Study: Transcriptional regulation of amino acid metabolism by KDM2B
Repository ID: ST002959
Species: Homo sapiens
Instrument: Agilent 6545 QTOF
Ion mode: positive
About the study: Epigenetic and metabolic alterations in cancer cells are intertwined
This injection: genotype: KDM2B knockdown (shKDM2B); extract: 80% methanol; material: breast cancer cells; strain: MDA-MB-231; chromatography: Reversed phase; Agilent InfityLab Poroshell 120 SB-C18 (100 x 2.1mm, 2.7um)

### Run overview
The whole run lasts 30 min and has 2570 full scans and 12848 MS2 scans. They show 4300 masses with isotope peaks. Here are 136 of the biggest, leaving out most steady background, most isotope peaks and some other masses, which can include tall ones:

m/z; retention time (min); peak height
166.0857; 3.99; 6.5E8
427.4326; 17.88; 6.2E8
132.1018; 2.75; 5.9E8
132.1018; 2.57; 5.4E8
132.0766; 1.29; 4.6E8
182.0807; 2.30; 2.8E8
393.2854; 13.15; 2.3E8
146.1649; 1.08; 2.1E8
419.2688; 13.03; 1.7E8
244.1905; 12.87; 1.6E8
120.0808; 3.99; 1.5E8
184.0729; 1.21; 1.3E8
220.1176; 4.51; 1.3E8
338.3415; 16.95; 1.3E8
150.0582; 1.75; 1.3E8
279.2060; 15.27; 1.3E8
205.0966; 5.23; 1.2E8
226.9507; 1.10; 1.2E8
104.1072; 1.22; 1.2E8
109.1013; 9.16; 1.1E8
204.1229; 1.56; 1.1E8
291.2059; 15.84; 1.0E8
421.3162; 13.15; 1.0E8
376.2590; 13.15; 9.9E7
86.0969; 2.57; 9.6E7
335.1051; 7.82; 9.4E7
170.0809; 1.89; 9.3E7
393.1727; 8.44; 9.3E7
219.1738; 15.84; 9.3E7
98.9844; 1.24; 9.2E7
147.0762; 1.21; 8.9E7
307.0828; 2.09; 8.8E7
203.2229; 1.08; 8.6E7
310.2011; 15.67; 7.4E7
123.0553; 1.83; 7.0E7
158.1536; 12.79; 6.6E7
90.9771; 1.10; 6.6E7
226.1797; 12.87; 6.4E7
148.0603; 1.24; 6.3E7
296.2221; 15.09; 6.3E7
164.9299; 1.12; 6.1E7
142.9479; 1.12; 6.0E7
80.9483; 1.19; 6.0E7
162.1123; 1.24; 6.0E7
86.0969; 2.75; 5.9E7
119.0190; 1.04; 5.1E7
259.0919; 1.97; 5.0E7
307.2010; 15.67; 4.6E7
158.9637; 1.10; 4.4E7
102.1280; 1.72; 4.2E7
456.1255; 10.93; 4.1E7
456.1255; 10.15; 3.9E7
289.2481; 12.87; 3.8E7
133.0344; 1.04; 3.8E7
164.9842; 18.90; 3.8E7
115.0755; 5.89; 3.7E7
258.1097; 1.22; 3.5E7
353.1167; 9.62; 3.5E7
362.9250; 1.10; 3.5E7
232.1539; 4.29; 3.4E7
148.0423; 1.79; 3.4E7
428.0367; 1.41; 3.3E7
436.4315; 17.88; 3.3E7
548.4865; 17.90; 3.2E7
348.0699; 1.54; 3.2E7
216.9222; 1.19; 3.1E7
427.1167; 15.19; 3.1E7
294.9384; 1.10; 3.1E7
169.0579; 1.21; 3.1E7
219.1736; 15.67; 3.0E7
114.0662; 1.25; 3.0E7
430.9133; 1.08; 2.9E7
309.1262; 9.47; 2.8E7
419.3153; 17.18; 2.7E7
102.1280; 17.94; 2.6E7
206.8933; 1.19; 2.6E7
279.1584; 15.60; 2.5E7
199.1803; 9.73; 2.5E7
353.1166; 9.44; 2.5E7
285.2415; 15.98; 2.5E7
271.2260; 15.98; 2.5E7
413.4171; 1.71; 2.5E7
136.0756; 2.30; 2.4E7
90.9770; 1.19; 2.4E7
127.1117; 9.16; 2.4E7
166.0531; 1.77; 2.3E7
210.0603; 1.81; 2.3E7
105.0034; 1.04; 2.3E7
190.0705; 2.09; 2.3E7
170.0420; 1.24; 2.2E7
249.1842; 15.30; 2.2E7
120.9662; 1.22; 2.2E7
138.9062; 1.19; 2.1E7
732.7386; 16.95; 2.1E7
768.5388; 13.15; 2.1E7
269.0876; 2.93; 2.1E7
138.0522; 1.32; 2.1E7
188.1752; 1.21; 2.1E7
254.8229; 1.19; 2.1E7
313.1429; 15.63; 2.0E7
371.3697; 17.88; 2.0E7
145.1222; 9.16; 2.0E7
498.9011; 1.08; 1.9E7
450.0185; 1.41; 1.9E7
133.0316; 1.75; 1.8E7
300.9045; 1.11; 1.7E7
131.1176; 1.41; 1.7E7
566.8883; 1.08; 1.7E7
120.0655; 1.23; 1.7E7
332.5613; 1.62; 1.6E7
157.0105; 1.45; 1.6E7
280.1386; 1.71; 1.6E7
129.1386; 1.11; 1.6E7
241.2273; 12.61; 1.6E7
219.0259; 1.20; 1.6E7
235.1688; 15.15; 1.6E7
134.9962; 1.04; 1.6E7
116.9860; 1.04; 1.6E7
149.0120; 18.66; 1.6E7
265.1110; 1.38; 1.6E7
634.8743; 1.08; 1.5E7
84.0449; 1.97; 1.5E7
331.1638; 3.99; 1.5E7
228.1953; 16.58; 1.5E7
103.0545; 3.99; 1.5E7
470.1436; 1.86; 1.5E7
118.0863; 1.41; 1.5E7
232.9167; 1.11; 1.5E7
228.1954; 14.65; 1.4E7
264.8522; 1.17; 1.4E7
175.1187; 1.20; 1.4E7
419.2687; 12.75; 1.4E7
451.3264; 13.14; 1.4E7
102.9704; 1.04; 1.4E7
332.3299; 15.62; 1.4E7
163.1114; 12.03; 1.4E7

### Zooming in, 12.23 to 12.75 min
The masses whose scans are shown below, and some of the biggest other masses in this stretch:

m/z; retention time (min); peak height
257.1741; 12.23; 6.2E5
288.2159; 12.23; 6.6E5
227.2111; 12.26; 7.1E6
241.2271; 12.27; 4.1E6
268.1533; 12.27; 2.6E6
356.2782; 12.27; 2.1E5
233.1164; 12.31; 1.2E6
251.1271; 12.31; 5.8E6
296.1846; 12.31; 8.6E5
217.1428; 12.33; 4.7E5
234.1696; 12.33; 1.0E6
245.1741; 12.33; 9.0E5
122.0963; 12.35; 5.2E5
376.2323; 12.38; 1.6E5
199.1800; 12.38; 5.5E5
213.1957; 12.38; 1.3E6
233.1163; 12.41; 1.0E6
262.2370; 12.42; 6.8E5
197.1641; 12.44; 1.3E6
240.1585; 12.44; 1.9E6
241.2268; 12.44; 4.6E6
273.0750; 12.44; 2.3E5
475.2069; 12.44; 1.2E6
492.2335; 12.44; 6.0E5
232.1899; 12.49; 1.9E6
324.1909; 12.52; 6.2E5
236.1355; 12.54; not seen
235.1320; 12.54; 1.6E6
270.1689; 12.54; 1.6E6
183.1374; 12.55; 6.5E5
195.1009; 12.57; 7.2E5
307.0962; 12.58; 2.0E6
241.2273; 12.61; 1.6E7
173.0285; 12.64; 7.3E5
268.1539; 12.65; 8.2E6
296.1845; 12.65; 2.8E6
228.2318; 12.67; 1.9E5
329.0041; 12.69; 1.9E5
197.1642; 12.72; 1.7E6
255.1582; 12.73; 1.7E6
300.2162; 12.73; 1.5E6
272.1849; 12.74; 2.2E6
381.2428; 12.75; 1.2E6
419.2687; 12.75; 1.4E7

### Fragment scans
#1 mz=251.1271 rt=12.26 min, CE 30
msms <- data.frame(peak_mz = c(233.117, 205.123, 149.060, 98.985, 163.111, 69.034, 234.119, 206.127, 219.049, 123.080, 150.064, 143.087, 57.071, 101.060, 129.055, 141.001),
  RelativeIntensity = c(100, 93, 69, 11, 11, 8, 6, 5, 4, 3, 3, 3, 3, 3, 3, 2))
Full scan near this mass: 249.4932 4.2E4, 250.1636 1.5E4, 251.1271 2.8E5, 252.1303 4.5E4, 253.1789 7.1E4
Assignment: Ion C14H19O4+, likely [M+H]+ of C14H18O4; structure open. Estimated probability 0.98. Likely class: Organooxygen compounds.
Structure candidates for C14H18O4 [M+H]+, most likely first: 0.22 5-(4-ethoxyphenyl)-3-methyl-5-oxopentanoic acid, CCOc1ccc(C(=O)CC(C)CC(=O)O)cc1; 0.17 6-(4-ethoxyphenyl)-6-oxohexanoic acid, CCOc1ccc(C(=O)CCCCC(=O)O)cc1; 0.61 not listed
Peak formulas, by exact mass: m/z 69.034 C4H5O+ loss of C10H14O3; m/z 149.060 C9H9O2+ loss of C5H10O2; m/z 205.123 C13H17O2+ loss of CH2O2; m/z 233.117 C14H17O3+ loss of H2O

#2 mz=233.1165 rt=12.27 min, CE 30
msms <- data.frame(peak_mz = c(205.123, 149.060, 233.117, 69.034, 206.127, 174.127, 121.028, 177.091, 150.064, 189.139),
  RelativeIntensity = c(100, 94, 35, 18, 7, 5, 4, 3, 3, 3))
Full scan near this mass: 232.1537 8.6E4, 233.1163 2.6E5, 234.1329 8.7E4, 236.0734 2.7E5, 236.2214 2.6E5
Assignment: Appears at about the same time as scan 1, and the two masses fit one molecule, C14H18O4, as [M+H]+ there and [M+H-H2O]+ here. The ion is then C14H17O3+.
Peak formulas, by exact mass: m/z 69.034 C4H5O+ loss of C10H12O2; m/z 149.060 C9H9O2+ loss of C5H8O; m/z 205.123 C13H17O2+ loss of CO; m/z 233.117 C14H17O3+ precursor

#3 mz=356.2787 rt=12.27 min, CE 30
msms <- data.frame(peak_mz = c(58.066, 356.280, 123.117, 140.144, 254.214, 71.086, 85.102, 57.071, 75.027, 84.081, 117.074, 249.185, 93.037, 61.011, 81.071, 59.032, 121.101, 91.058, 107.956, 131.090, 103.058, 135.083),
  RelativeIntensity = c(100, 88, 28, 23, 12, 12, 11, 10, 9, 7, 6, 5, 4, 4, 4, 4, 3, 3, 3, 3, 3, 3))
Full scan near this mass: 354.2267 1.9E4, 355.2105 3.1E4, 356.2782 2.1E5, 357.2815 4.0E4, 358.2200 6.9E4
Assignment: Ion C20H38NO4+, likely [M+H]+ of C20H37NO4; structure open. Estimated probability 0.94. Likely class: Fatty Acyls.
Structure candidates for C20H37NO4 [M+H]+, most likely first: 0.11 COC(=O)CCCCCCCCC(=O)OC1CC(C)(C)NC(C)(C)C1 (in silico); 0.03 CCC(C)(CC(C)(C)C(=O)OC)C(=O)OC1CC(C)(C)NC(C)(C)C1; 0.86 not listed
Peak formulas, by exact mass: m/z 57.071 C4H9+; m/z 58.066 C3H8N+; m/z 71.086 C5H11+; m/z 84.081 C5H10N+; m/z 85.102 C6H13+; m/z 123.117 C9H15+; m/z 140.144 C9H18N+; m/z 356.280 C20H38NO4+ precursor

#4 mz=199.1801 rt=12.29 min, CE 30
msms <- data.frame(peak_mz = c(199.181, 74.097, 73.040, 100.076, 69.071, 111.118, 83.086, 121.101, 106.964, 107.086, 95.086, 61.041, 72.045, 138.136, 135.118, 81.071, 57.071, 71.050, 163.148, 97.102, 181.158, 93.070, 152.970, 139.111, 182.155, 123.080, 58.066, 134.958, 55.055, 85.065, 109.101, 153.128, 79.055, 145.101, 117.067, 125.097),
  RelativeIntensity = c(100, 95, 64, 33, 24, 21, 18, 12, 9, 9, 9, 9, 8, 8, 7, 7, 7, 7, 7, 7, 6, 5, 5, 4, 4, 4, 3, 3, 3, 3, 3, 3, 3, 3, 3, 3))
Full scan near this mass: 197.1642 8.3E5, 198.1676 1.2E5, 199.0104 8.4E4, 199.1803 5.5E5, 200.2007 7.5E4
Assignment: Ion C11H23N2O+, likely [M+H]+ of C11H22N2O; structure open. Estimated probability 0.91.
Structure candidates for C11H22N2O [M+H]+, most likely first: 0.10 3-cyclohexyl-1,1-diethylurea, CCN(CC)C(=O)NC1CCCCC1; 0.90 not listed
Peak formulas, by exact mass: m/z 57.071 C4H9+ loss of C7H14N2O; m/z 69.071 C5H9+ loss of C6H14N2O; m/z 71.050 C4H7O+ loss of C7H16N2; m/z 72.045 C3H6NO+ loss of C8H17N; m/z 73.040 C2H5N2O+ loss of C9H18; m/z 74.097 C4H12N+ loss of C7H11NO; m/z 81.071 C6H9+ loss of C5H14N2O; m/z 83.086 C6H11+ loss of C5H12N2O; m/z 93.070 C7H9+; m/z 95.086 C7H11+ loss of C4H12N2O; m/z 97.102 C7H13+ loss of C4H10N2O; m/z 100.076 C5H10NO+ loss of C6H13N; m/z 107.086 C8H11+; m/z 111.118 C8H15+ loss of C3H8N2O; m/z 121.101 C9H13+; m/z 135.118 C10H15+; m/z 139.111 C9H15O+ loss of C2H8N2; m/z 182.155 C11H20NO+ loss of NH3; m/z 199.181 C11H23N2O+ precursor

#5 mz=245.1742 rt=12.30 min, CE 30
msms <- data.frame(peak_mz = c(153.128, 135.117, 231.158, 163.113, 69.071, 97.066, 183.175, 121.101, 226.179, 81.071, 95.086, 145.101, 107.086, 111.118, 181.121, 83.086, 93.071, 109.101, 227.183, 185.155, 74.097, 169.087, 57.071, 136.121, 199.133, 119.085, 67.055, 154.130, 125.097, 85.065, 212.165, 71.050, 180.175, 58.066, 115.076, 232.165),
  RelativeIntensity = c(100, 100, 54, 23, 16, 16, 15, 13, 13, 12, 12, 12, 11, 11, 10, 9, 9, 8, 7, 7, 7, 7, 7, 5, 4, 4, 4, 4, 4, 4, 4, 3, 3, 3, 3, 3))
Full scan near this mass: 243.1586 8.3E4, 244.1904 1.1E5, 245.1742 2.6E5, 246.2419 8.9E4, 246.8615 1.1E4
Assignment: Ion C13H25O4+, likely [M+H]+ of C13H24O4; structure open. Estimated probability 0.97. Likely class: Fatty Acyls.
Structure candidates for C13H24O4 [M+H]+, most likely first: 0.14 Dimethyl undecanedioate, COC(=O)CCCCCCCCCC(=O)OC; 0.04 12-methoxy-12-oxododecanoic acid, COC(=O)CCCCCCCCCCC(=O)O; 0.82 not listed
Peak formulas, by exact mass: m/z 57.071 C4H9+ loss of C9H16O4; m/z 67.055 C5H7+ loss of C8H18O4; m/z 69.071 C5H9+ loss of C8H16O4; m/z 81.071 C6H9+ loss of C7H16O4; m/z 83.086 C6H11+ loss of C7H14O4; m/z 93.071 C7H9+; m/z 95.086 C7H11+ loss of C6H14O4; m/z 97.066 C6H9O+ loss of C7H16O3; m/z 107.086 C8H11+; m/z 109.101 C8H13+ loss of C5H12O4; m/z 111.118 C8H15+ loss of C5H10O4; m/z 119.085 C9H11+; m/z 121.101 C9H13+; m/z 135.117 C10H15+; m/z 145.101 C11H13+; m/z 153.128 C10H17O+ loss of C3H8O3; m/z 163.113 C11H15O+; m/z 183.175 C12H23O+ loss of CH2O3; m/z 185.155 C11H21O2+ loss of C2H4O2; m/z 199.133 C11H19O3+ loss of C2H6O

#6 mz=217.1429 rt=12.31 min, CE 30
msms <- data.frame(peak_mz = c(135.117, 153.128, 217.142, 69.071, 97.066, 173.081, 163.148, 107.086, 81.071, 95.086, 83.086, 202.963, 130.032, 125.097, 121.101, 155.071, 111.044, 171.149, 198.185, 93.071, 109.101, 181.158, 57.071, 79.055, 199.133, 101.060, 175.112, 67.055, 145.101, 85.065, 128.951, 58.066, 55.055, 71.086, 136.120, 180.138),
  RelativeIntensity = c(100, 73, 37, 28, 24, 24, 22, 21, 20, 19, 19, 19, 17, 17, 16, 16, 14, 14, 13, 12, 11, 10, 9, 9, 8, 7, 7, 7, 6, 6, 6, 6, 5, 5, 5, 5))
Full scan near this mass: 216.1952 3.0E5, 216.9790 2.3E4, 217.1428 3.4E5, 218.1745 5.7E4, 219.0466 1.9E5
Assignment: Composition C11H21O4+; not identified further. Estimated probability 1.00.
Peak formulas, by exact mass: m/z 55.055 C4H7+ loss of C7H14O4; m/z 57.071 C4H9+ loss of C7H12O4; m/z 67.055 C5H7+ loss of C6H14O4; m/z 69.071 C5H9+ loss of C6H12O4; m/z 71.086 C5H11+ loss of C6H10O4; m/z 79.055 C6H7+; m/z 81.071 C6H9+ loss of C5H12O4; m/z 83.086 C6H11+ loss of C5H10O4; m/z 85.065 C5H9O+ loss of C6H12O3; m/z 93.071 C7H9+; m/z 95.086 C7H11+ loss of C4H10O4; m/z 97.066 C6H9O+ loss of C5H12O3; m/z 101.060 C5H9O2+ loss of C6H12O2; m/z 107.086 C8H11+; m/z 109.101 C8H13+ loss of C3H8O4; m/z 111.044 C6H7O2+; m/z 121.101 C9H13+; m/z 125.097 C8H13O+ loss of C3H8O3; m/z 135.117 C10H15+; m/z 145.101 C11H13+; m/z 153.128 C10H17O+ loss of CH2O2 + H2O; m/z 155.071 C8H11O3+; m/z 173.081 C8H13O4+ loss of C3H8; m/z 199.133 C11H19O3+ loss of H2O; m/z 217.142 C11H21O4+ precursor

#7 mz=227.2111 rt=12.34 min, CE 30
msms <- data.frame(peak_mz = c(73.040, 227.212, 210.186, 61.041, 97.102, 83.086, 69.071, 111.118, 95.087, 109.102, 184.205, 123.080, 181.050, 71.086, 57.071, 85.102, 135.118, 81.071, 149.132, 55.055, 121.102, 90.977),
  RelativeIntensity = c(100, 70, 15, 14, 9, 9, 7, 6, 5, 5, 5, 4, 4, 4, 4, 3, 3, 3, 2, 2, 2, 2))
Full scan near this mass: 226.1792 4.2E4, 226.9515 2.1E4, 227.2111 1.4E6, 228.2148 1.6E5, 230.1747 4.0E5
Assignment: Composition C13H27N2O+; not identified further. Estimated probability 0.99.
Peak formulas, by exact mass: m/z 69.071 C5H9+ loss of C8H18N2O; m/z 73.040 C2H5N2O+ loss of C11H22; m/z 83.086 C6H11+ loss of C7H16N2O; m/z 95.087 C7H11+ loss of C6H16N2O; m/z 97.102 C7H13+ loss of C6H14N2O; m/z 109.102 C8H13+ loss of C5H14N2O; m/z 111.118 C8H15+ loss of C5H12N2O; m/z 123.080 C8H11O+; m/z 210.186 C13H24NO+ loss of NH3; m/z 227.212 C13H27N2O+ precursor

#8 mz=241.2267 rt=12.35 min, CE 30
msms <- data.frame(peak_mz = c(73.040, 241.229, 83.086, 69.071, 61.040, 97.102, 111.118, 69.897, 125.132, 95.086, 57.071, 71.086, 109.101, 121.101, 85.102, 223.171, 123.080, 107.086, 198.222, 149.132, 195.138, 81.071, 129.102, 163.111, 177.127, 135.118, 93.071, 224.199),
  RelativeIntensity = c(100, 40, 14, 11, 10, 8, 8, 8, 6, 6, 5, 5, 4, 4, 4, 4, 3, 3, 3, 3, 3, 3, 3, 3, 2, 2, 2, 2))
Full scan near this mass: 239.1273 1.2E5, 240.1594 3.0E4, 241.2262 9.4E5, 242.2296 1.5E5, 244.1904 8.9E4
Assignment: Ion C14H29N2O+, likely [M+H]+ of C14H28N2O; structure open. Estimated probability 0.86.
Structure candidates for C14H28N2O [M+H]+, most likely first: 0.08 4-undecylimidazolidin-2-one, CCCCCCCCCCCC1CNC(=O)N1; 0.07 5,5-dipentyl-1,3-diazinan-2-one, CCCCCC1(CCCCC)CNC(=O)NC1; 0.04 4,5,6-tri(propan-2-yl)-1,3-diazepan-2-one, CC(C)C1CNC(=O)NC(C(C)C)C1C(C)C; 0.03 CCCCCC1(CCCCC)CCNC(=O)N1 (in silico); 0.78 not listed
Peak formulas, by exact mass: m/z 57.071 C4H9+ loss of C10H20N2O; m/z 69.071 C5H9+ loss of C9H20N2O; m/z 71.086 C5H11+ loss of C9H18N2O; m/z 73.040 C2H5N2O+ loss of C12H24; m/z 83.086 C6H11+ loss of C8H18N2O; m/z 95.086 C7H11+ loss of C7H18N2O; m/z 97.102 C7H13+ loss of C7H16N2O; m/z 111.118 C8H15+ loss of C6H14N2O; m/z 125.132 C9H17+ loss of C5H12N2O; m/z 241.229 C14H29N2O+ precursor

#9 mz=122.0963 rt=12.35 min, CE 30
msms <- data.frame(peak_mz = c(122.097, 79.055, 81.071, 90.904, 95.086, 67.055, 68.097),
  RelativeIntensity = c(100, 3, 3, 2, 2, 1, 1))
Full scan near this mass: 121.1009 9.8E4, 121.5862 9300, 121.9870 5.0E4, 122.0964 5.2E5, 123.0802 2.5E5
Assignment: Composition C8H12N+; not identified further. Estimated probability 0.98.
Peak formulas, by exact mass: m/z 67.055 C5H7+ loss of C3H5N; m/z 79.055 C6H7+ loss of C2H5N; m/z 81.071 C6H9+ loss of C2H3N; m/z 95.086 C7H11+ loss of HCN; m/z 122.097 C8H12N+ precursor

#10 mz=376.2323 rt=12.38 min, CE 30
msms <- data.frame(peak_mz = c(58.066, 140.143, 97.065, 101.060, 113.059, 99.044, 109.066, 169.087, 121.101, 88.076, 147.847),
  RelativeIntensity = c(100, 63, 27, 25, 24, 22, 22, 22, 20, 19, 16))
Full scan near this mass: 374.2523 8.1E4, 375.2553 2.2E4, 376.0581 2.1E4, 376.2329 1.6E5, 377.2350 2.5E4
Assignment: Composition C18H34NO7+; not identified further. Estimated probability 0.91.
Peak formulas, by exact mass: m/z 97.065 C6H9O+; m/z 99.044 C5H7O2+; m/z 101.060 C5H9O2+; m/z 109.066 C7H9O+; m/z 113.059 C6H9O2+; m/z 121.101 C9H13+; m/z 169.087 C9H13O3+

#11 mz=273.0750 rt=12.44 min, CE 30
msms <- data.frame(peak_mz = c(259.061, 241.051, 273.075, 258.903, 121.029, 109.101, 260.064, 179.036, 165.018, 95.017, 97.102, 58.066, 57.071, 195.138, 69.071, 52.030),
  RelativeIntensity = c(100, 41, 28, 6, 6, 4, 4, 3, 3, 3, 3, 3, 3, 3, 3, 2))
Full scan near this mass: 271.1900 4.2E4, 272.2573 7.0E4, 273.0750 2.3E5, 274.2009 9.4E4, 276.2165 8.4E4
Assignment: Ion C15H13O5+, likely [M+H]+ of C15H12O5; structure open. Estimated probability 0.97. Likely class: Benzene and substituted derivatives.
Structure candidates for C15H12O5 [M+H]+, most likely first: 0.18 methyl 2-hydroxy-5-(2-hydroxybenzoyl)benzoate, COC(=O)c1cc(C(=O)c2ccccc2O)ccc1O; 0.82 not listed
Peak formulas, by exact mass: m/z 121.029 C7H5O2+ loss of C8H8O3; m/z 241.051 C14H9O4+ loss of CH4O; m/z 259.061 C14H11O5+ loss of CH2; m/z 273.075 C15H13O5+ precursor

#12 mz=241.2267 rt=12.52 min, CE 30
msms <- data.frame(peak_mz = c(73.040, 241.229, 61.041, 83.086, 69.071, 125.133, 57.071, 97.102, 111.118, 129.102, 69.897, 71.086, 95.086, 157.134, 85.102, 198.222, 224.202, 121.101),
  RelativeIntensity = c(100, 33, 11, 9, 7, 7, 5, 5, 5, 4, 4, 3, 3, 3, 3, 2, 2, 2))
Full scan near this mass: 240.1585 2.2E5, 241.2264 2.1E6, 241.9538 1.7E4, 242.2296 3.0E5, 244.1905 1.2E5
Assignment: Ion C14H29N2O+, likely [M+H]+ of C14H28N2O; structure open. Estimated probability 0.88.
Structure candidates for C14H28N2O [M+H]+, most likely first: 0.08 4-undecylimidazolidin-2-one, CCCCCCCCCCCC1CNC(=O)N1; 0.07 5,5-dipentyl-1,3-diazinan-2-one, CCCCCC1(CCCCC)CNC(=O)NC1; 0.04 4,5,6-tri(propan-2-yl)-1,3-diazepan-2-one, CC(C)C1CNC(=O)NC(C(C)C)C1C(C)C; 0.03 CCCCCC1(CCCCC)CCNC(=O)N1 (in silico); 0.78 not listed
Peak formulas, by exact mass: m/z 57.071 C4H9+ loss of C10H20N2O; m/z 69.071 C5H9+ loss of C9H20N2O; m/z 73.040 C2H5N2O+ loss of C12H24; m/z 83.086 C6H11+ loss of C8H18N2O; m/z 97.102 C7H13+ loss of C7H16N2O; m/z 111.118 C8H15+ loss of C6H14N2O; m/z 125.133 C9H17+ loss of C5H12N2O; m/z 129.102 C6H13N2O+ loss of C8H16; m/z 241.229 C14H29N2O+ precursor

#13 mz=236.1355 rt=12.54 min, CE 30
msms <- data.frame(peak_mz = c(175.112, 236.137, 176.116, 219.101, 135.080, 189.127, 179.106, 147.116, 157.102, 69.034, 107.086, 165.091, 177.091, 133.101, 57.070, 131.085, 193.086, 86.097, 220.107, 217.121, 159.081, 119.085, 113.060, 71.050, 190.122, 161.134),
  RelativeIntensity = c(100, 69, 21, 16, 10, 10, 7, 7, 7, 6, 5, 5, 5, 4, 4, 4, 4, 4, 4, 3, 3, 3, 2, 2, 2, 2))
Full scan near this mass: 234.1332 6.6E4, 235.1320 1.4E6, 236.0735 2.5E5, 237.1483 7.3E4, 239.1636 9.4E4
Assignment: Ion C14H19O3+, likely [M+H]+ of C14H18O3; structure open. What was isolated is the M+1 isotope of that ion. Estimated probability 0.83.

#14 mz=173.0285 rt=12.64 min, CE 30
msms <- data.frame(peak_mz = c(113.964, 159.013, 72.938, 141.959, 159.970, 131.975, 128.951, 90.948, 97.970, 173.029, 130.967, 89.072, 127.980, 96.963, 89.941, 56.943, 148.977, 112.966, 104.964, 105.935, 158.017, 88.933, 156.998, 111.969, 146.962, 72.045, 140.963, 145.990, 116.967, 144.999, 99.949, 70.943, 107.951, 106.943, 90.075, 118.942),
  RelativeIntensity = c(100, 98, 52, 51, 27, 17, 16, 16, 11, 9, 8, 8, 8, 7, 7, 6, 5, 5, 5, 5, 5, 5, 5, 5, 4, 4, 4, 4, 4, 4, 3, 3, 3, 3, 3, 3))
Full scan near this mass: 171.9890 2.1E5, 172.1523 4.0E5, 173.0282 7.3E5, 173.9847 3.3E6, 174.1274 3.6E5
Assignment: Reads as inorganic or metal-containing ion. Estimated probability 0.80.

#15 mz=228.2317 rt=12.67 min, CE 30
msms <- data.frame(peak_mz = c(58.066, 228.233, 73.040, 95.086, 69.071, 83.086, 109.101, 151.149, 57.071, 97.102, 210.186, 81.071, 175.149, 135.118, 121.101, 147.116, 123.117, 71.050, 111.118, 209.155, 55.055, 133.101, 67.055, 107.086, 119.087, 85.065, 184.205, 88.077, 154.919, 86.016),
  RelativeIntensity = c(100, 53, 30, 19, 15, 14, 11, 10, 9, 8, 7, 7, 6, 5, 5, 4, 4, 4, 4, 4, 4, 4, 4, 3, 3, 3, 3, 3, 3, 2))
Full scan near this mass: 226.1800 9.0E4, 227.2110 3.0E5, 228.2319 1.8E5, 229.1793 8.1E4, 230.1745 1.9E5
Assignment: Ion C14H30NO+, likely [M+H]+ of C14H29NO; structure open. Estimated probability 0.84.
Peak formulas, by exact mass: m/z 57.071 C4H9+ loss of C10H21NO; m/z 58.066 C3H8N+ loss of C11H22O; m/z 69.071 C5H9+ loss of C9H21NO; m/z 71.050 C4H7O+ loss of C10H23N; m/z 81.071 C6H9+; m/z 83.086 C6H11+ loss of C8H19NO; m/z 95.086 C7H11+; m/z 97.102 C7H13+ loss of C7H17NO; m/z 109.101 C8H13+; m/z 121.101 C9H13+; m/z 123.117 C9H15+; m/z 151.149 C11H19+; m/z 228.233 C14H30NO+ precursor

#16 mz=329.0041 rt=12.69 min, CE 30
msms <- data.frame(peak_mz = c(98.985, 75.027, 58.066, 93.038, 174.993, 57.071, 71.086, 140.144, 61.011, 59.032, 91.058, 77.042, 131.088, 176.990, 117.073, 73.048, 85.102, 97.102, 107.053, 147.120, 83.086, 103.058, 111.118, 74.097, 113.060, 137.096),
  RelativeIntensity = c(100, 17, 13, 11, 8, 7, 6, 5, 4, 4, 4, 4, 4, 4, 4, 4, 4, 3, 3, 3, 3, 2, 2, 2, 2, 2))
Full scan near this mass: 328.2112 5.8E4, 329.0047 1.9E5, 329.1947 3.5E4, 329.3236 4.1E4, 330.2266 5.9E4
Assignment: Small ions: 71.086 C5H11+. Formula: undetermined. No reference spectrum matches. The spectrum may be mixed.

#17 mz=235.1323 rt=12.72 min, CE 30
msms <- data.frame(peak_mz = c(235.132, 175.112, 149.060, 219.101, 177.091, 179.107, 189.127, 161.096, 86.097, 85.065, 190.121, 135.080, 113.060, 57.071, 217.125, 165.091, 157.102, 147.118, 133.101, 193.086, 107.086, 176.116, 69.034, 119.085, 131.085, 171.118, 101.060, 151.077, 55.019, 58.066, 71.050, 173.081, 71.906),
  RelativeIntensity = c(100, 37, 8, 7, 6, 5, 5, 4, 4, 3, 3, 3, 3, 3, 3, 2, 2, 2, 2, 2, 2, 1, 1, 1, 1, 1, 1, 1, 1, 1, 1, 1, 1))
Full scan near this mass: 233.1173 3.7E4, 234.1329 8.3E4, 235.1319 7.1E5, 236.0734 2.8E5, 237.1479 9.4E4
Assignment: Precursor loses C2H4O2 to 175.112. Small ions: 157.102 C12H13+, 147.118 C11H15+, 113.060 C6H9O2+, 86.097 C5H12N+, 85.065 C5H9O+. Formula: undetermined. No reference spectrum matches.

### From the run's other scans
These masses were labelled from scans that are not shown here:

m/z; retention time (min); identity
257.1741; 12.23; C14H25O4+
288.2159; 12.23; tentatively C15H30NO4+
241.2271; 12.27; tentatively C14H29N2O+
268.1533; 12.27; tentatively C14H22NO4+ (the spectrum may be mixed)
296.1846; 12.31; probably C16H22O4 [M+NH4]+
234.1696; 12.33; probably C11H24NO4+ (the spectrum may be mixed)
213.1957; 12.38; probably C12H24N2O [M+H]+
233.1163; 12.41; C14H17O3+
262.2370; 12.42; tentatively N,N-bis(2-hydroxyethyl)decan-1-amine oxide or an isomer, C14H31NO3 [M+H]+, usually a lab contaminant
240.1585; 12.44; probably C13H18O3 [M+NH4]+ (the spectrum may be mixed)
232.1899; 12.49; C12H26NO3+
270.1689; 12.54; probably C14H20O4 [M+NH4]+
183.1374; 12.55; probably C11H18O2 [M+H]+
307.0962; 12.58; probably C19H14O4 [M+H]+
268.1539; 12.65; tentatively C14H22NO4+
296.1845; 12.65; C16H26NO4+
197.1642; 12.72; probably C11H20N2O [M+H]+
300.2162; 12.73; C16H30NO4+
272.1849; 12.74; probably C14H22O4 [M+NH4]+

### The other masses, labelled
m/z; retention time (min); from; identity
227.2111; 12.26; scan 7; C13H27N2O+
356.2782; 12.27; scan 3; probably C20H37NO4 [M+H]+
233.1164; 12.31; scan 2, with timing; probably [M+H-H2O]+ of the molecule that gives 251.1271 (C14H18O4)
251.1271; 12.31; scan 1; probably C14H18O4 [M+H]+
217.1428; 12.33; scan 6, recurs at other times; C11H21O4+ (perhaps background, or a peak's tail)
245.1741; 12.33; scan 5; probably C13H24O4 [M+H]+
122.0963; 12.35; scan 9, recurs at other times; C8H12N+ (perhaps background, or a peak's tail)
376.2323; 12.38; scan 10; C18H34NO7+
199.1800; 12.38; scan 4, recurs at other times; probably C11H22N2O [M+H]+ (perhaps background, or a peak's tail)
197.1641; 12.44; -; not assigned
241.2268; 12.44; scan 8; probably C14H28N2O [M+H]+
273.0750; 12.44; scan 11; probably C15H12O5 [M+H]+
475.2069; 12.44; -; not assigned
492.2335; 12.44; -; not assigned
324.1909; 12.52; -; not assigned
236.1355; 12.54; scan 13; perhaps an isotope peak of C14H19O3+ (not in the survey scan, so doubtful)
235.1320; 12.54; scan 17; not assigned
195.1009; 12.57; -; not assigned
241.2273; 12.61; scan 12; probably C14H28N2O [M+H]+
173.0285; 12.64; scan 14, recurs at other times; probably an inorganic or metal-containing ion (perhaps background, or a peak's tail)
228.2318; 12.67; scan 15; probably C14H29NO [M+H]+
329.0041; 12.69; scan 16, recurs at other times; not assigned (perhaps background, or a peak's tail)
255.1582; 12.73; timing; probably [M+H]+ of the molecule that gives 272.1849 (C14H22O4)
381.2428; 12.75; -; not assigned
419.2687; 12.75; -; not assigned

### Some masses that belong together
- At 12.31 min, 2 masses probably come from one molecule, C14H18O4: 251.1271 [M+H]+ and 233.1164 [M+H-H2O]+.
- At 12.74 min, 2 masses probably come from one molecule, C14H22O4: 272.1849 [M+NH4]+ and 255.1582 [M+H]+.